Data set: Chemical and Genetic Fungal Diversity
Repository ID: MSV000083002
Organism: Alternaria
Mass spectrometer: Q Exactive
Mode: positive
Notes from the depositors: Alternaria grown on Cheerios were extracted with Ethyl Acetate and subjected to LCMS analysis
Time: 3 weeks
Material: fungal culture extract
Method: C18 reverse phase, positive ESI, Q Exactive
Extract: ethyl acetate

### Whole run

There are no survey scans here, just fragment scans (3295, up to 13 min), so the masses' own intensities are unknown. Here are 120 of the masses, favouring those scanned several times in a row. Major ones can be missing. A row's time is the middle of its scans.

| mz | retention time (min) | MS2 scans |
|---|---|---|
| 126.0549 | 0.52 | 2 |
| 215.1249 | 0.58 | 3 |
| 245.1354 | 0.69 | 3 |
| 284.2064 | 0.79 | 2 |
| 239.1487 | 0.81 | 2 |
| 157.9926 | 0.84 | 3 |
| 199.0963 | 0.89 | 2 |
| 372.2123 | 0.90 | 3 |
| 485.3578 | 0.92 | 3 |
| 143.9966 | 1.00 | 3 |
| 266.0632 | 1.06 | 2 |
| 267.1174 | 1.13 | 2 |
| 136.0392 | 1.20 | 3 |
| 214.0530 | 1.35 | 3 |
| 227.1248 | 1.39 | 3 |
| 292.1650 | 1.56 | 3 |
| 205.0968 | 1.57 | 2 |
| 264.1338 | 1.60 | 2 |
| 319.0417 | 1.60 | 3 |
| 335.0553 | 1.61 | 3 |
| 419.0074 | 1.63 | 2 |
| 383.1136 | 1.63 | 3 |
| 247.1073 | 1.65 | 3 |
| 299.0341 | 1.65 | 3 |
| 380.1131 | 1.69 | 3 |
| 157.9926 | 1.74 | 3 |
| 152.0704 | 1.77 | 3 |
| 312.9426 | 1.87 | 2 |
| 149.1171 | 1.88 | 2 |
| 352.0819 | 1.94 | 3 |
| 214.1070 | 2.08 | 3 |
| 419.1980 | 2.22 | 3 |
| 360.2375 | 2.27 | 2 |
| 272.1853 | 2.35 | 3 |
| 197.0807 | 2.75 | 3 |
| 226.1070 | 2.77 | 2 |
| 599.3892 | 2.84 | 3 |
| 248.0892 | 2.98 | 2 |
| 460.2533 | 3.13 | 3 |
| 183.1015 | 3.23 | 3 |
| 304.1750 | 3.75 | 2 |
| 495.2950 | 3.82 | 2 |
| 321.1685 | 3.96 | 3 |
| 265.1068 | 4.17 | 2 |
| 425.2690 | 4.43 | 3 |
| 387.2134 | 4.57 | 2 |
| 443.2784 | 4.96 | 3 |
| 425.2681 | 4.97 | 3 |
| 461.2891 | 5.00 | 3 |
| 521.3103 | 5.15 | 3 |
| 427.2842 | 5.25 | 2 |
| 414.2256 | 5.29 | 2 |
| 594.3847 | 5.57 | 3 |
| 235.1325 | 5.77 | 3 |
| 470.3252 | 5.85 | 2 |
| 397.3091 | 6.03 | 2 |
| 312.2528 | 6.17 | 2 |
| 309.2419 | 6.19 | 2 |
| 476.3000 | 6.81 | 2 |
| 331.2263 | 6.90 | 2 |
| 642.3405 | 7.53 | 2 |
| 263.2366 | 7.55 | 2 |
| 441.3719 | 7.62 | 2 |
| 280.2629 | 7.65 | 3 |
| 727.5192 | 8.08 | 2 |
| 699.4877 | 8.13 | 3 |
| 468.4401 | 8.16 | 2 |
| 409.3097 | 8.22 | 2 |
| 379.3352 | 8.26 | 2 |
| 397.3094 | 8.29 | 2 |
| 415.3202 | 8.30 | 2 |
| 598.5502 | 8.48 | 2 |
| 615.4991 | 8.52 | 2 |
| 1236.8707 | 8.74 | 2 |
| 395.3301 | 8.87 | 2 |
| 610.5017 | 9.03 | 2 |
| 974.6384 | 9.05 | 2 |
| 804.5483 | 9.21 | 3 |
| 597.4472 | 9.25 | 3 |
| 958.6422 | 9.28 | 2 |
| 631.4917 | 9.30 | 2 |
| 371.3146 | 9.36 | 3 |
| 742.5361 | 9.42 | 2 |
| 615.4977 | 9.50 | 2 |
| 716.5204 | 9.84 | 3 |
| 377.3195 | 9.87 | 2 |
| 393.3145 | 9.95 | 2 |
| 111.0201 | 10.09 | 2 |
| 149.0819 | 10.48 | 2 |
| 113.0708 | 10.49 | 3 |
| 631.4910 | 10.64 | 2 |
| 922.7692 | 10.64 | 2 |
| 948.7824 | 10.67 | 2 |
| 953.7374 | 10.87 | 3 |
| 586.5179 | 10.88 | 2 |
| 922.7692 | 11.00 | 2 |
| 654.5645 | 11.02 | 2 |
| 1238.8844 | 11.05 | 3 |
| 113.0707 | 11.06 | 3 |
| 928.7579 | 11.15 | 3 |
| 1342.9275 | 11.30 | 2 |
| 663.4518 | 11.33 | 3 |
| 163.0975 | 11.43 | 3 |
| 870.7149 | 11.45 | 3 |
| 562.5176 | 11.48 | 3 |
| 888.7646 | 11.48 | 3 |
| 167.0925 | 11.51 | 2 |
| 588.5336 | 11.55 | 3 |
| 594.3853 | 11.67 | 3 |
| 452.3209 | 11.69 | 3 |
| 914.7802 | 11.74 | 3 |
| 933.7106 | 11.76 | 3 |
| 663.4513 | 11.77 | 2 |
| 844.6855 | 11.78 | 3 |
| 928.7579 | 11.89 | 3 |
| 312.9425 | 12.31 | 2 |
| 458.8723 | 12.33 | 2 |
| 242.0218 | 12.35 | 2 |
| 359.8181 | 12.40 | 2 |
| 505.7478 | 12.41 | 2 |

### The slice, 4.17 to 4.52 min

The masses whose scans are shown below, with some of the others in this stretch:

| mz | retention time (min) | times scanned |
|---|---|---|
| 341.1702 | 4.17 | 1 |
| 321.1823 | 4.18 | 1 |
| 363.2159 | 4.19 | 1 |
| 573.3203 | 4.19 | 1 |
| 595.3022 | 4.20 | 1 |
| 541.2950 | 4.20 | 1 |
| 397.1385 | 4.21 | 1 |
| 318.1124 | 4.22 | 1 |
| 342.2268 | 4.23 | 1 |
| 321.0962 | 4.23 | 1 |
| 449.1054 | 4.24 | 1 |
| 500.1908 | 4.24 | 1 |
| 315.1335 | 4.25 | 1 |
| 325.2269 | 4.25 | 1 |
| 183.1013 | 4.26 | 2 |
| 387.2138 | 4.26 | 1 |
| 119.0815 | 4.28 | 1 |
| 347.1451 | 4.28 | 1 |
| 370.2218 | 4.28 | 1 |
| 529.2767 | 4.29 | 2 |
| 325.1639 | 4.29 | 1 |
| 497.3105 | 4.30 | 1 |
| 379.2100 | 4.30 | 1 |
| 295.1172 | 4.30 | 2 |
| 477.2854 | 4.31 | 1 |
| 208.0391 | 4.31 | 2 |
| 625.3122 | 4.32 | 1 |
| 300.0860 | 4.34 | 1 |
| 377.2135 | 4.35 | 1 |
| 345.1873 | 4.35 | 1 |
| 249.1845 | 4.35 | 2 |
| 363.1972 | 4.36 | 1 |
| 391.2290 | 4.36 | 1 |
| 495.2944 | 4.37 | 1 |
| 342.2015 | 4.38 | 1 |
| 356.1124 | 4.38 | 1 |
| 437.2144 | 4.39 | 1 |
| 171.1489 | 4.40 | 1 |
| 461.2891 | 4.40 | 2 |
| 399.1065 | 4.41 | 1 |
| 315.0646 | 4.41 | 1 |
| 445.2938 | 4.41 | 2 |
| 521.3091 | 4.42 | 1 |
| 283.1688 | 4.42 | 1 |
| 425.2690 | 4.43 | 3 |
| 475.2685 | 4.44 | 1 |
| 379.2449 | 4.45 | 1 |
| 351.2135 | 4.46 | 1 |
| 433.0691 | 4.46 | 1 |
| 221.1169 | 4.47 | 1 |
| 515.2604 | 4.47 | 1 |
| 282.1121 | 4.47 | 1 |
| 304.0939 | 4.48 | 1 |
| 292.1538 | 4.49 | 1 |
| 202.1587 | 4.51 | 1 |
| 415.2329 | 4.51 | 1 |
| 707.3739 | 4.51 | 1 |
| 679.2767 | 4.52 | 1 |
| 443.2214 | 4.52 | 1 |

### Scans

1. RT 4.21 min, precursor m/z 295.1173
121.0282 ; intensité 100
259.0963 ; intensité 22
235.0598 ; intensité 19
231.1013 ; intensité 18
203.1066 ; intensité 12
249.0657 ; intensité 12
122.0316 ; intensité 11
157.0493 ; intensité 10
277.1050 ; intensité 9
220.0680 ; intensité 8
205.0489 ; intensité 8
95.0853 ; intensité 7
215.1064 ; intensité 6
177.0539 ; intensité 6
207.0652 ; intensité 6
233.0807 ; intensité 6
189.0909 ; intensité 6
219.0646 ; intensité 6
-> Ion C15H19O6+, likely [M+H]+ of C15H18O6; structure open. (p = 0.97).
Peak assignments: 95.0853 = C7H11+; 121.0282 = C7H5O2+; 157.0493 = C7H9O4+; 177.0539 = C10H9O3+; 189.0909 = C12H13O2+; 203.1066 = C13H15O2+; 205.0489 = C11H9O4+; 207.0652 = C11H11O4+; 215.1064 = C14H15O2+; 219.0646 = C12H11O4+; 231.1013 = C14H15O3+; 233.0807 = C13H13O4+; 235.0598 = C12H11O5+; 259.0963 = C15H15O4+
Candidates for C15H18O6 [M+H]+, with the chance of each: 3-(2,4-dihydroxypentyl)-8-hydroxy-6-methoxyisochromen-1-one, COc1cc(O)c2c(=O)oc(CC(O)CC(C)O)cc2c1, p=0.07; diversonol, Cc1cc(O)c2c(c1)OC1(C)C(O)CCC(O)C1(O)C2=O, p=0.03; none of these, p=0.90

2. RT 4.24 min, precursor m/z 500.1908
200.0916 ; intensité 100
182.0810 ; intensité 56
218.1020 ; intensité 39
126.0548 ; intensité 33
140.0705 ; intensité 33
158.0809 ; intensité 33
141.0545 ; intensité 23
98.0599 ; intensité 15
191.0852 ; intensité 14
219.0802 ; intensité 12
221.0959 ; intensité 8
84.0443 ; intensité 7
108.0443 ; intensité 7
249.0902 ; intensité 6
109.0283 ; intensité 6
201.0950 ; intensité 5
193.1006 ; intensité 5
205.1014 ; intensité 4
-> C26H29NO9, [M+H]+, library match (level 2). SMILES COCC1OC(OC2OC(=O)C(C(O)c3ccccc3)=C2c2ccccc2)C(NC(C)=O)C(O)C1O.
Peak assignments: 84.0443 = C4H6NO+; 98.0599 = C5H8NO+; 108.0443 = C6H6NO+; 109.0283 = C6H5O2+; 126.0548 = C6H8NO2+; 140.0705 = C7H10NO2+; 141.0545 = C7H9O3+; 158.0809 = C7H12NO3+; 182.0810 = C9H12NO3+; 191.0852 = C15H11+; 193.1006 = C15H13+; 200.0916 = C9H14NO4+; 205.1014 = C16H13+; 218.1020 = C9H16NO5+; 219.0802 = C16H11O+; 221.0959 = C16H13O+; 249.0902 = C17H13O2+

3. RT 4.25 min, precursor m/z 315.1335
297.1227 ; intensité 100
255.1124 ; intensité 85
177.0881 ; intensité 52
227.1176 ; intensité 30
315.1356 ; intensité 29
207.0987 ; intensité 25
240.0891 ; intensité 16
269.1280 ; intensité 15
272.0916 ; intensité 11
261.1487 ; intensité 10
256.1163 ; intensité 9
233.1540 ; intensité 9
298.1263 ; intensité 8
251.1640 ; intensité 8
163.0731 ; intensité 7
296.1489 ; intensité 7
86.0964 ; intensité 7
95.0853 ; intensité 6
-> Ion C17H19N2O4+, likely [M+H]+ of C17H18N2O4; structure open. (p = 0.75).
Peak assignments: 86.0964 = C5H12N+; 95.0853 = C7H11+; 227.1176 = C14H15N2O+; 240.0891 = C14H12N2O2+•; 255.1124 = C15H15N2O2+; 269.1280 = C16H17N2O2+; 272.0916 = C15H14NO4+; 297.1227 = C17H17N2O3+; 315.1356 = C17H19N2O4+ (precursor)

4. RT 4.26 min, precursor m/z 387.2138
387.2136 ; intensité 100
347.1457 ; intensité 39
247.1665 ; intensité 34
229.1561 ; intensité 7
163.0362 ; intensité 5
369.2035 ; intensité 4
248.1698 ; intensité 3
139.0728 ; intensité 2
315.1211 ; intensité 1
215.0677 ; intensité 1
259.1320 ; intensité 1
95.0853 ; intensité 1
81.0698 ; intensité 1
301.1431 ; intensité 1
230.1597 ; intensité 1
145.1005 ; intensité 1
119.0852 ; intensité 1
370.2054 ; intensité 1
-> Ion formula probably C21H32NaO5+. (p = 0.83).
Peak assignments: 139.0728 = C6H12NaO2+; 163.0362 = C7H8NaO3+; 229.1561 = C14H22NaO+; 247.1665 = C14H24NaO2+; 369.2035 = C21H30NaO4+; 387.2136 = C21H32NaO5+ (precursor)

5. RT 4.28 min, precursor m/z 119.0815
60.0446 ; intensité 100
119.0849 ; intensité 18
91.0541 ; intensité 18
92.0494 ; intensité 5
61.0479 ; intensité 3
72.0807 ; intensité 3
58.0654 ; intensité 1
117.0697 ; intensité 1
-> The ion is C4H11N2O2+. (p = 1.00).
Peak assignments: 60.0446 = C2H6NO+

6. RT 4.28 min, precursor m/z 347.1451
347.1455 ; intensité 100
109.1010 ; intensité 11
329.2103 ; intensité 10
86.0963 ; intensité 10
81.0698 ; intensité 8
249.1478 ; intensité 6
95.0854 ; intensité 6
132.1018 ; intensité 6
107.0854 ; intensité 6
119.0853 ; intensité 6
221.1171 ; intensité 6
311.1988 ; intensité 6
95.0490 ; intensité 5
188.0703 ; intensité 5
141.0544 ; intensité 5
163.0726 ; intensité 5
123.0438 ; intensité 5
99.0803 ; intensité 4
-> By mass alone: 141.0544 C7H9O3+, 132.1018 C6H14NO2+, 123.0438 C7H7O2+, 119.0853 C9H11+, 109.1010 C8H13+, 107.0854 C8H11+, 99.0803 C6H11O+, 95.0854 C7H11+, 95.0490 C6H7O+, 86.0963 C5H12N+, 81.0698 C6H9+. Commonly read as 86.0963 (leucine or isoleucine immonium), though other structures fit.

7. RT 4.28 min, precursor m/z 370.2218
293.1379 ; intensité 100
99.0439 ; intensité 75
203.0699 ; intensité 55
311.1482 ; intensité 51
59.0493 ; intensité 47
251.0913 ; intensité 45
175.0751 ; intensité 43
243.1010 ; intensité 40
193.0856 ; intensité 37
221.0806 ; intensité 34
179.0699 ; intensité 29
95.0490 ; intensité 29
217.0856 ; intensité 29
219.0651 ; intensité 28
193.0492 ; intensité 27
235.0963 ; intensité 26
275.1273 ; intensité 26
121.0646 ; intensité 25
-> Ion formula probably C19H32NO6+. (p = 0.83).
Peak assignments: 59.0493 = C3H7O+; 95.0490 = C6H7O+; 99.0439 = C5H7O2+; 121.0646 = C8H9O+; 175.0751 = C11H11O2+; 179.0699 = C10H11O3+; 193.0492 = C10H9O4+; 193.0856 = C11H13O3+; 203.0699 = C12H11O3+; 275.1273 = C16H19O4+; 293.1379 = C16H21O5+; 311.1482 = C16H23O6+

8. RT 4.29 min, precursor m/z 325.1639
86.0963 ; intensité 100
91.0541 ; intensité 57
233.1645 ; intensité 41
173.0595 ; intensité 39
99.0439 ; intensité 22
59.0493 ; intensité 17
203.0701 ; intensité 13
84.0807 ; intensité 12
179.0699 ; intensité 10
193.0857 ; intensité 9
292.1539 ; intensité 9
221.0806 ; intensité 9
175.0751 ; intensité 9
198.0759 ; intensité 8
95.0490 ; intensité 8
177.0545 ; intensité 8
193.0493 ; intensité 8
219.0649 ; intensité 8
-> By mass alone: 99.0439 C5H7O2+, 95.0490 C6H7O+, 91.0541 C7H7+, 86.0963 C5H12N+, 84.0807 C5H10N+, 59.0493 C3H7O+. Commonly read as 91.0541 (benzyl or tropylium), 86.0963 (leucine or isoleucine immonium), though other structures fit.

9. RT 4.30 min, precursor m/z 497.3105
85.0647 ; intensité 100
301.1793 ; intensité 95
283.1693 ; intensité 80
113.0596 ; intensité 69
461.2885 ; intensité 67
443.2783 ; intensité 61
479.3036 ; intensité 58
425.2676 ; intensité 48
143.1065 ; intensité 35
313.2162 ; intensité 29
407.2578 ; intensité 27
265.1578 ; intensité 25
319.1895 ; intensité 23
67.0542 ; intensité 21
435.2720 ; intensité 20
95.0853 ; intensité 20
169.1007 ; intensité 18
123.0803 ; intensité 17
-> Ion C27H45O8+, likely [M+H]+ of C27H44O8; structure open. (p = 0.84).
Peak assignments: 67.0542 = C5H7+; 85.0647 = C5H9O+; 95.0853 = C7H11+; 113.0596 = C6H9O2+; 123.0803 = C8H11O+; 143.1065 = C8H15O2+; 169.1007 = C13H13+; 265.1578 = C19H21O+; 319.1895 = C19H27O4+; 407.2578 = C27H35O3+; 425.2676 = C27H37O4+; 435.2720 = C25H39O6+; 443.2783 = C27H39O5+; 461.2885 = C27H41O6+

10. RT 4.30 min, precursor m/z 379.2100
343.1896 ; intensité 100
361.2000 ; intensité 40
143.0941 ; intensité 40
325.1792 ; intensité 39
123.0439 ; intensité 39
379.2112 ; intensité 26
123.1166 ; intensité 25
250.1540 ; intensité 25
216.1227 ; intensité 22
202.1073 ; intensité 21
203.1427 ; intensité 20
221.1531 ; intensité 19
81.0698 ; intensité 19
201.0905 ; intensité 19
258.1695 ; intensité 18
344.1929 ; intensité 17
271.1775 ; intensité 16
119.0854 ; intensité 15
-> Ion C21H31O6+, likely [M+H]+ of C21H30O6; structure open. (p = 0.88).
Peak assignments: 81.0698 = C6H9+; 119.0854 = C9H11+; 123.0439 = C7H7O2+; 123.1166 = C9H15+; 201.0905 = C13H13O2+; 203.1427 = C14H19O+; 221.1531 = C14H21O2+; 325.1792 = C21H25O3+; 343.1896 = C21H27O4+; 361.2000 = C21H29O5+; 379.2112 = C21H31O6+ (precursor)

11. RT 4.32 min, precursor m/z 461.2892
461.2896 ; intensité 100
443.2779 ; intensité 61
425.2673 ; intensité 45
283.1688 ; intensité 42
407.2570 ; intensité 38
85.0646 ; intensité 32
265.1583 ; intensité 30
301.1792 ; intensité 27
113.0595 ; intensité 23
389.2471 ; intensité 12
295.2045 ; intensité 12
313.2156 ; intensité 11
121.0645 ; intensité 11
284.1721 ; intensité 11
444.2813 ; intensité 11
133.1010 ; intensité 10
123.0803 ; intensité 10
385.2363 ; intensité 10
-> The ion is C27H41O6+. (p = 1.00).
Peak assignments: 85.0646 = C5H9O+; 113.0595 = C6H9O2+; 121.0645 = C8H9O+; 123.0803 = C8H11O+; 133.1010 = C10H13+; 283.1688 = C19H23O2+; 295.2045 = C21H27O+; 301.1792 = C19H25O3+; 313.2156 = C21H29O2+; 385.2363 = C24H33O4+; 389.2471 = C27H33O2+; 407.2570 = C27H35O3+; 425.2673 = C27H37O4+; 443.2779 = C27H39O5+; 461.2896 = C27H41O6+ (precursor)

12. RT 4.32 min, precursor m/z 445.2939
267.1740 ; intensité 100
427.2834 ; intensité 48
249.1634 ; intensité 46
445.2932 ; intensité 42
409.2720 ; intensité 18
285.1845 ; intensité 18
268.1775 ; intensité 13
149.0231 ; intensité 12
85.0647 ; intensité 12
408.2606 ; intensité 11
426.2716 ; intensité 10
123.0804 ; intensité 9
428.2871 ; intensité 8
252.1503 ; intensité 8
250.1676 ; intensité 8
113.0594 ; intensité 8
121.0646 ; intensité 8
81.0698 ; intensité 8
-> The ion is C27H41O5+. (p = 1.00).
Peak assignments: 81.0698 = C6H9+; 85.0647 = C5H9O+; 113.0594 = C6H9O2+; 121.0646 = C8H9O+; 123.0804 = C8H11O+; 149.0231 = C8H5O3+; 267.1740 = C19H23O+; 285.1845 = C19H25O2+; 409.2720 = C27H37O3+; 427.2834 = C27H39O4+; 445.2932 = C27H41O5+ (precursor)

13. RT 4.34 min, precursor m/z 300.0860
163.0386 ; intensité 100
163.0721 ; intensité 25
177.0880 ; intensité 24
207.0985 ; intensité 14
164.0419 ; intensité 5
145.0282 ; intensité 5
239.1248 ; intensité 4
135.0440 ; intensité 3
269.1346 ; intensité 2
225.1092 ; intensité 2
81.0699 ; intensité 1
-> Ion formula probably C16H14NO5+. Another ion of the same compound would help confirm this. (p = 0.85).
Peak assignments: 145.0282 = C9H5O2+; 163.0386 = C9H7O3+

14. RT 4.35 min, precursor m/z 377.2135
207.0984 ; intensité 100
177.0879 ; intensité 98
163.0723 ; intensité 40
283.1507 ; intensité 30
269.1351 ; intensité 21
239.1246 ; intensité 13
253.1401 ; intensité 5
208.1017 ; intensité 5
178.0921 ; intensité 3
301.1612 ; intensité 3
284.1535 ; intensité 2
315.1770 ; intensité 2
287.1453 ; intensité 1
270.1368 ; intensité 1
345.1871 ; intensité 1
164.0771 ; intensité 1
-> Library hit: COCN(CO)c1nc(N(COC)COC)nc(N(COC)COC)n1; C14H28N6O6; [M+H]+.
Peak assignments: 163.0723 = C6H7N6+; 177.0879 = C7H9N6+; 207.0984 = C8H11N6O+; 283.1507 = C11H19N6O3+; 287.1453 = C10H19N6O4+; 301.1612 = C11H21N6O4+

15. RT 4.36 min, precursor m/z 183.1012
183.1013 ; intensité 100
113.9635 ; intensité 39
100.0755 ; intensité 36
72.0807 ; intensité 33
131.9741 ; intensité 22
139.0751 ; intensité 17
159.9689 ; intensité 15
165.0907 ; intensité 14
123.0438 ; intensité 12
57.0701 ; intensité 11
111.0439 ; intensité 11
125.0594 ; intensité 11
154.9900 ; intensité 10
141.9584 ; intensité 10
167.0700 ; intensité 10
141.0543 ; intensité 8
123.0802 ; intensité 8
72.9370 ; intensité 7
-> The ion is C10H15O3+.

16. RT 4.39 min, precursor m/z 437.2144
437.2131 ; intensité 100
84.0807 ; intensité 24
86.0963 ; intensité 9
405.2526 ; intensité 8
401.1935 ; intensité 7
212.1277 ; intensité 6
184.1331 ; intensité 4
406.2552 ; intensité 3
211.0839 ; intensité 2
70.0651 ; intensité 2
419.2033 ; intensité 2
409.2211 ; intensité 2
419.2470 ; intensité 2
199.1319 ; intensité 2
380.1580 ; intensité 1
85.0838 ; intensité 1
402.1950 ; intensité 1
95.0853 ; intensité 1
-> Neutral losses: 2 H2O to 401.1935. By mass alone: 86.0963 C5H12N+, 84.0807 C5H10N+, 70.0651 C4H8N+. Commonly read as 86.0963 (leucine or isoleucine immonium), 84.0807 (lysine or pipecolate immonium), though other structures fit.

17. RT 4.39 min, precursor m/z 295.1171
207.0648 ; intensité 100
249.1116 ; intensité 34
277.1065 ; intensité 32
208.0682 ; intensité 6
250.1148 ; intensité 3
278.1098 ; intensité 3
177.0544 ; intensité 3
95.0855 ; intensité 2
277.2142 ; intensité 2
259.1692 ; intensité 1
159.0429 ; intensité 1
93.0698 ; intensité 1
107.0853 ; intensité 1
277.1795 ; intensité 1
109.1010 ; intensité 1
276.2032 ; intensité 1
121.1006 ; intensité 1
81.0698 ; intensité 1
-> [M+H]+ of C15H18O6; a weak lead is COc1c(C)c2c(c(O)c1CCC(C)C(=O)O)C(=O)OC2 or something close to it. (p = 0.50).
Peak assignments: 207.0648 = C11H11O4+; 249.1116 = C14H17O4+; 277.1065 = C15H17O5+
Candidates for C15H18O6 [M+H]+, with the chance of each: COc1c(C)c2c(c(O)c1CCC(C)C(=O)O)C(=O)OC2, p=0.22; none of these, p=0.78

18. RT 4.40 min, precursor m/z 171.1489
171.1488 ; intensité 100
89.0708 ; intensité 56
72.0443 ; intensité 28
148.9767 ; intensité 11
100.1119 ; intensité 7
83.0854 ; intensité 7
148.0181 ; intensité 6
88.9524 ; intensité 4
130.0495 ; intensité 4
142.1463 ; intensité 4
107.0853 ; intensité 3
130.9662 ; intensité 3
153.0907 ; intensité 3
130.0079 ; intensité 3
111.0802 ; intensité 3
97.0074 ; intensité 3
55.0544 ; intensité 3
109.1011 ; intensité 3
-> [M+H]+ of C9H18N2O; best candidate, uncertain: 3-Cyclohexyl-1,1-dimethylurea, CN(C)C(=O)NC1CCCCC1. (p = 0.60).
Peak assignments: 55.0544 = C4H7+; 72.0443 = C3H6NO+; 83.0854 = C6H11+; 89.0708 = C3H9N2O+; 100.1119 = C6H14N+; 107.0853 = C8H11+; 109.1011 = C8H13+; 111.0802 = C7H11O+; 171.1488 = C9H19N2O+ (precursor)
Candidates for C9H18N2O [M+H]+, with the chance of each: 3-Cyclohexyl-1,1-dimethylurea, CN(C)C(=O)NC1CCCCC1, p=0.60; none of these, p=0.40

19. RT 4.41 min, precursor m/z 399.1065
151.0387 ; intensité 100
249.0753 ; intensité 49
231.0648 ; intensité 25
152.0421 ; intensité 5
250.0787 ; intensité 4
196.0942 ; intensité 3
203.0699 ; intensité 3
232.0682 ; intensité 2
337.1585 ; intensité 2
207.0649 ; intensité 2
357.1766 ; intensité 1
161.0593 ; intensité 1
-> [M+H]+ of C21H18O8; a weak lead is Mitorubrinol, Cc1cc(O)cc(O)c1C(=O)OC1(C)C(=O)C=C2C=C(C=CCO)OC=C2C1=O or something close to it. (p = 0.51).
Peak assignments: 151.0387 = C8H7O3+; 231.0648 = C13H11O4+; 249.0753 = C13H13O5+
Candidates, with the chance of each: Mitorubrinol, Cc1cc(O)cc(O)c1C(=O)OC1(C)C(=O)C=C2C=C(C=CCO)OC=C2C1=O as [M+H]+, p=0.40; Montagnuphilone A, Cc1cc(O)cc(O)c1C(=O)OC1CC2=C(COC(C=CC(=O)O)=C2)C(=O)C1(C)O as [M+H-H2O]+, p=0.04; none of these, p=0.56

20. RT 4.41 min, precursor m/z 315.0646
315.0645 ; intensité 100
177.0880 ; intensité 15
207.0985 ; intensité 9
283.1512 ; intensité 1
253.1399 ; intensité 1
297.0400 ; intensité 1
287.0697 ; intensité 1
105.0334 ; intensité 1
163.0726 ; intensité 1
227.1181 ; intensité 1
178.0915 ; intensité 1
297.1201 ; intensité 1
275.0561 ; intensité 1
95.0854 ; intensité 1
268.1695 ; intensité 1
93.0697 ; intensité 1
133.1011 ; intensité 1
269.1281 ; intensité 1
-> Ion formula probably C20H11O4+. Another ion of the same compound would help confirm this.

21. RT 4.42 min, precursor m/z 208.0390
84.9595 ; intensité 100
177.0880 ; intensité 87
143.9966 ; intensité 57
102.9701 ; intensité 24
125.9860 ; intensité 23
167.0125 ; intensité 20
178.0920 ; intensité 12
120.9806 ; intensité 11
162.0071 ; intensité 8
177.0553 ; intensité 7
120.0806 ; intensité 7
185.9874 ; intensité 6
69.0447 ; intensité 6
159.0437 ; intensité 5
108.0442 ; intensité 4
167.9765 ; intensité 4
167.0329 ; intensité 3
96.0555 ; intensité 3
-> By mass alone: 69.0447 C3H5N2+.

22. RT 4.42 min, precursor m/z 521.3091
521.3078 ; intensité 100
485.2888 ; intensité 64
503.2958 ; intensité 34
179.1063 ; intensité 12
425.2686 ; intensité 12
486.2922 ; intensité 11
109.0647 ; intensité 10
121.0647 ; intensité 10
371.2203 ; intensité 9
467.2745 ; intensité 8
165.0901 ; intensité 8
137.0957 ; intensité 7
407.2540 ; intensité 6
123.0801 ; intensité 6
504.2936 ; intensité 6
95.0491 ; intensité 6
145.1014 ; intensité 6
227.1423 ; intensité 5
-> Ion formula probably C27H46NaO8+. A better scan would help confirm this. (p = 0.68).
Peak assignments: 95.0491 = C6H7O+; 109.0647 = C7H9O+; 121.0647 = C8H9O+; 123.0801 = C8H11O+; 137.0957 = C9H13O+; 145.1014 = C11H13+; 165.0901 = C10H13O2+; 179.1063 = C11H15O2+; 227.1423 = C16H19O+; 425.2686 = C27H37O4+; 503.2958 = C27H44NaO7+; 521.3078 = C27H46NaO8+ (precursor)

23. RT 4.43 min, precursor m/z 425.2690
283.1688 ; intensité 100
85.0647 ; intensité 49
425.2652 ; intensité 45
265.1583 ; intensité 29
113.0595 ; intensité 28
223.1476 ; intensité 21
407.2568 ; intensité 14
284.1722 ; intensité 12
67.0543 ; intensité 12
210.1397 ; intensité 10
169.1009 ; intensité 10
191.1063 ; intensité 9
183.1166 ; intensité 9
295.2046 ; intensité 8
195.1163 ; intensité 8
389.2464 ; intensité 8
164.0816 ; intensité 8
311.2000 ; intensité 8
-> The ion is C27H37O4+. (p = 1.00).
Peak assignments: 67.0543 = C5H7+; 85.0647 = C5H9O+; 113.0595 = C6H9O2+; 169.1009 = C13H13+; 183.1166 = C14H15+; 191.1063 = C12H15O2+; 195.1163 = C15H15+; 223.1476 = C17H19+; 265.1583 = C19H21O+; 283.1688 = C19H23O2+; 295.2046 = C21H27O+; 311.2000 = C21H27O2+; 389.2464 = C27H33O2+; 407.2568 = C27H35O3+; 425.2652 = C27H37O4+ (precursor)

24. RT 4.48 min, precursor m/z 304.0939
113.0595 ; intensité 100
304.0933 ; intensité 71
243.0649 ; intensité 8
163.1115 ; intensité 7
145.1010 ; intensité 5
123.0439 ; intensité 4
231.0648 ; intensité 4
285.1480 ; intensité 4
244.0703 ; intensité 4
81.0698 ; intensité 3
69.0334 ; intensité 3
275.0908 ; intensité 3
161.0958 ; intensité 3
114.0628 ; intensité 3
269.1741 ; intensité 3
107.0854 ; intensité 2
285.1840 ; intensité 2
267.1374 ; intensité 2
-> Ion C17H15NNaO3+, likely [M+Na]+ of C17H15NO3; structure open. Another ion of the same compound would help confirm this. (p = 0.92).
Peak assignments: 113.0595 = C6H9O2+; 123.0439 = C7H7O2+; 145.1010 = C11H13+; 304.0933 = C17H15NNaO3+ (precursor)

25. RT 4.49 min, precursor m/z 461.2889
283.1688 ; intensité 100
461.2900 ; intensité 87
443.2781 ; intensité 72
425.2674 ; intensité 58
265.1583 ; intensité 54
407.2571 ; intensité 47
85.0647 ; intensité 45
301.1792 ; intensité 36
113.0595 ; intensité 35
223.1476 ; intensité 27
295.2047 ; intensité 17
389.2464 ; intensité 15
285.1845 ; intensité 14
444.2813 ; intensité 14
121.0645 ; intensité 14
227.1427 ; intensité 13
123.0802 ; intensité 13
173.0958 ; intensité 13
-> The ion is C27H41O6+. (p = 1.00).
Peak assignments: 85.0647 = C5H9O+; 113.0595 = C6H9O2+; 121.0645 = C8H9O+; 123.0802 = C8H11O+; 173.0958 = C12H13O+; 223.1476 = C17H19+; 227.1427 = C16H19O+; 283.1688 = C19H23O2+; 285.1845 = C19H25O2+; 295.2047 = C21H27O+; 301.1792 = C19H25O3+; 389.2464 = C27H33O2+; 407.2571 = C27H35O3+; 425.2674 = C27H37O4+; 443.2781 = C27H39O5+; 461.2900 = C27H41O6+ (precursor)

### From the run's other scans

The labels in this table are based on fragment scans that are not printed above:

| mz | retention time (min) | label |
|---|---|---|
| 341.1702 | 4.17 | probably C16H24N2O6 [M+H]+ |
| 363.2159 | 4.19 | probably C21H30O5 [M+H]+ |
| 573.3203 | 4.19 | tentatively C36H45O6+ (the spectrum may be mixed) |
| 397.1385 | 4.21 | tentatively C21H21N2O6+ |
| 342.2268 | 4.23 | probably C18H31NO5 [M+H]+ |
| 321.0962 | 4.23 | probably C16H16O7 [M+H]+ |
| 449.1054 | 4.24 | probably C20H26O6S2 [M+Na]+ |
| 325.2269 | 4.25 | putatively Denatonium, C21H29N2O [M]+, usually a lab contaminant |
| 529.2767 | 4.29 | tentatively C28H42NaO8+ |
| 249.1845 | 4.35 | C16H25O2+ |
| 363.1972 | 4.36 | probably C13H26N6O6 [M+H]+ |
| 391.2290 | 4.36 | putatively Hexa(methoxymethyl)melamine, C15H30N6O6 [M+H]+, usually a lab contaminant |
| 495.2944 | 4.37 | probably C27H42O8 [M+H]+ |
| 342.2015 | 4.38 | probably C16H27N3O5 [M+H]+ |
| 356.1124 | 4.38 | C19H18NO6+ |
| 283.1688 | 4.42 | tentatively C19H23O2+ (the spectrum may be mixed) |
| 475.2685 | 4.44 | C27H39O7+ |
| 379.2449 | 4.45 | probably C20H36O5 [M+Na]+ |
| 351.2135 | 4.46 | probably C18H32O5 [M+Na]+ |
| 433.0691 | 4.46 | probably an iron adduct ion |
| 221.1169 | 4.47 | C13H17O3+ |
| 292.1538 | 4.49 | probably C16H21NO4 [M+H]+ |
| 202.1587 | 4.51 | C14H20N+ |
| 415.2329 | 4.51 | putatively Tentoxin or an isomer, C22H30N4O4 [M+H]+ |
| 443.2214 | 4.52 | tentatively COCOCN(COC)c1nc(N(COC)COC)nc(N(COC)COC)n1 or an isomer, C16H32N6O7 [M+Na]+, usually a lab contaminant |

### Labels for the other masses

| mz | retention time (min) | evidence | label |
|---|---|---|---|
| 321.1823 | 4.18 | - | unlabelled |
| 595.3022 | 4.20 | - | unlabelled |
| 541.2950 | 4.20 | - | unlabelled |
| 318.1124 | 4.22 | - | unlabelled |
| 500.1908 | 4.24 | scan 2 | putatively COCC1OC(OC2OC(=O)C(C(O)c3ccccc3)=C2c2ccccc2)C(NC(C)=O)C(O)C1O, C26H29NO9 [M+H]+ |
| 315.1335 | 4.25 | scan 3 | probably C17H18N2O4 [M+H]+ |
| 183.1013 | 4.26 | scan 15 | probably C10H15O3+ |
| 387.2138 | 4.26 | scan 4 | tentatively C21H32NaO5+ |
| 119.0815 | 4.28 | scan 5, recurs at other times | C4H11N2O2+ (perhaps background, or a peak's tail) |
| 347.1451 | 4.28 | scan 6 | unlabelled |
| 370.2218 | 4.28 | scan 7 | tentatively C19H32NO6+ |
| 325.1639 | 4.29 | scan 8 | unlabelled |
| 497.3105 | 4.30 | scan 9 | probably C27H44O8 [M+H]+ |
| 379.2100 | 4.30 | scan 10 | probably C21H30O6 [M+H]+ |
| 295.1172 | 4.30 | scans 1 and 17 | tentatively COc1c(C)c2c(c(O)c1CCC(C)C(=O)O)C(=O)OC2 or an isomer, C15H18O6 [M+H]+ |
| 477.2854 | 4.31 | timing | probably [M+H-H2O]+ of the molecule that gives 495.2944 (C27H42O8) |
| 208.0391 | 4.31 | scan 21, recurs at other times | unlabelled (perhaps background, or a peak's tail) |
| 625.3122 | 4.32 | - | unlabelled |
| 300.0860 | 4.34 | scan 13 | tentatively C16H14NO5+ |
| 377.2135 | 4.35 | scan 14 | putatively COCN(CO)c1nc(N(COC)COC)nc(N(COC)COC)n1, C14H28N6O6 [M+H]+, usually a lab contaminant |
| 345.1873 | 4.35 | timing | probably [M+H-H2O]+ of the molecule that gives 363.1972 (C13H26N6O6) |
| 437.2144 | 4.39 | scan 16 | unlabelled |
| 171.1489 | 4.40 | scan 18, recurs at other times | tentatively 3-Cyclohexyl-1,1-dimethylurea, C9H18N2O [M+H]+ (perhaps background, or a peak's tail) |
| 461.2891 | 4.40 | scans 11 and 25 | C27H41O6+ |
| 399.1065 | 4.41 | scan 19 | tentatively Mitorubrinol or an isomer, C21H18O8 [M+H]+ |
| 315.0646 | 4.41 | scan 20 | tentatively C20H11O4+ |
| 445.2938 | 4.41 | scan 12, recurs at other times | C27H41O5+ (perhaps background, or a peak's tail) |
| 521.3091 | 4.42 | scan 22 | tentatively C27H46NaO8+ |
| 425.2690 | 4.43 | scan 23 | C27H37O4+ |
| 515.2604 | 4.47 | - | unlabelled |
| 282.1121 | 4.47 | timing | probably [M+H]+ of the molecule that gives 304.0939 (C17H15NO3) |
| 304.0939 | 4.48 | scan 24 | probably C17H15NO3 [M+Na]+ |
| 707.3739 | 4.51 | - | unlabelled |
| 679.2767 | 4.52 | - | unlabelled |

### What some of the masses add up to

- At 4.36 min, 2 masses probably come from one molecule, C13H26N6O6: 363.1972 [M+H]+ and 345.1873 [M+H-H2O]+.
- At 4.37 min, 2 masses probably come from one molecule, C27H42O8: 495.2944 [M+H]+ and 477.2854 [M+H-H2O]+.
- At 4.48 min, 2 masses probably come from one molecule, C17H15NO3: 304.0939 [M+Na]+ and 282.1121 [M+H]+.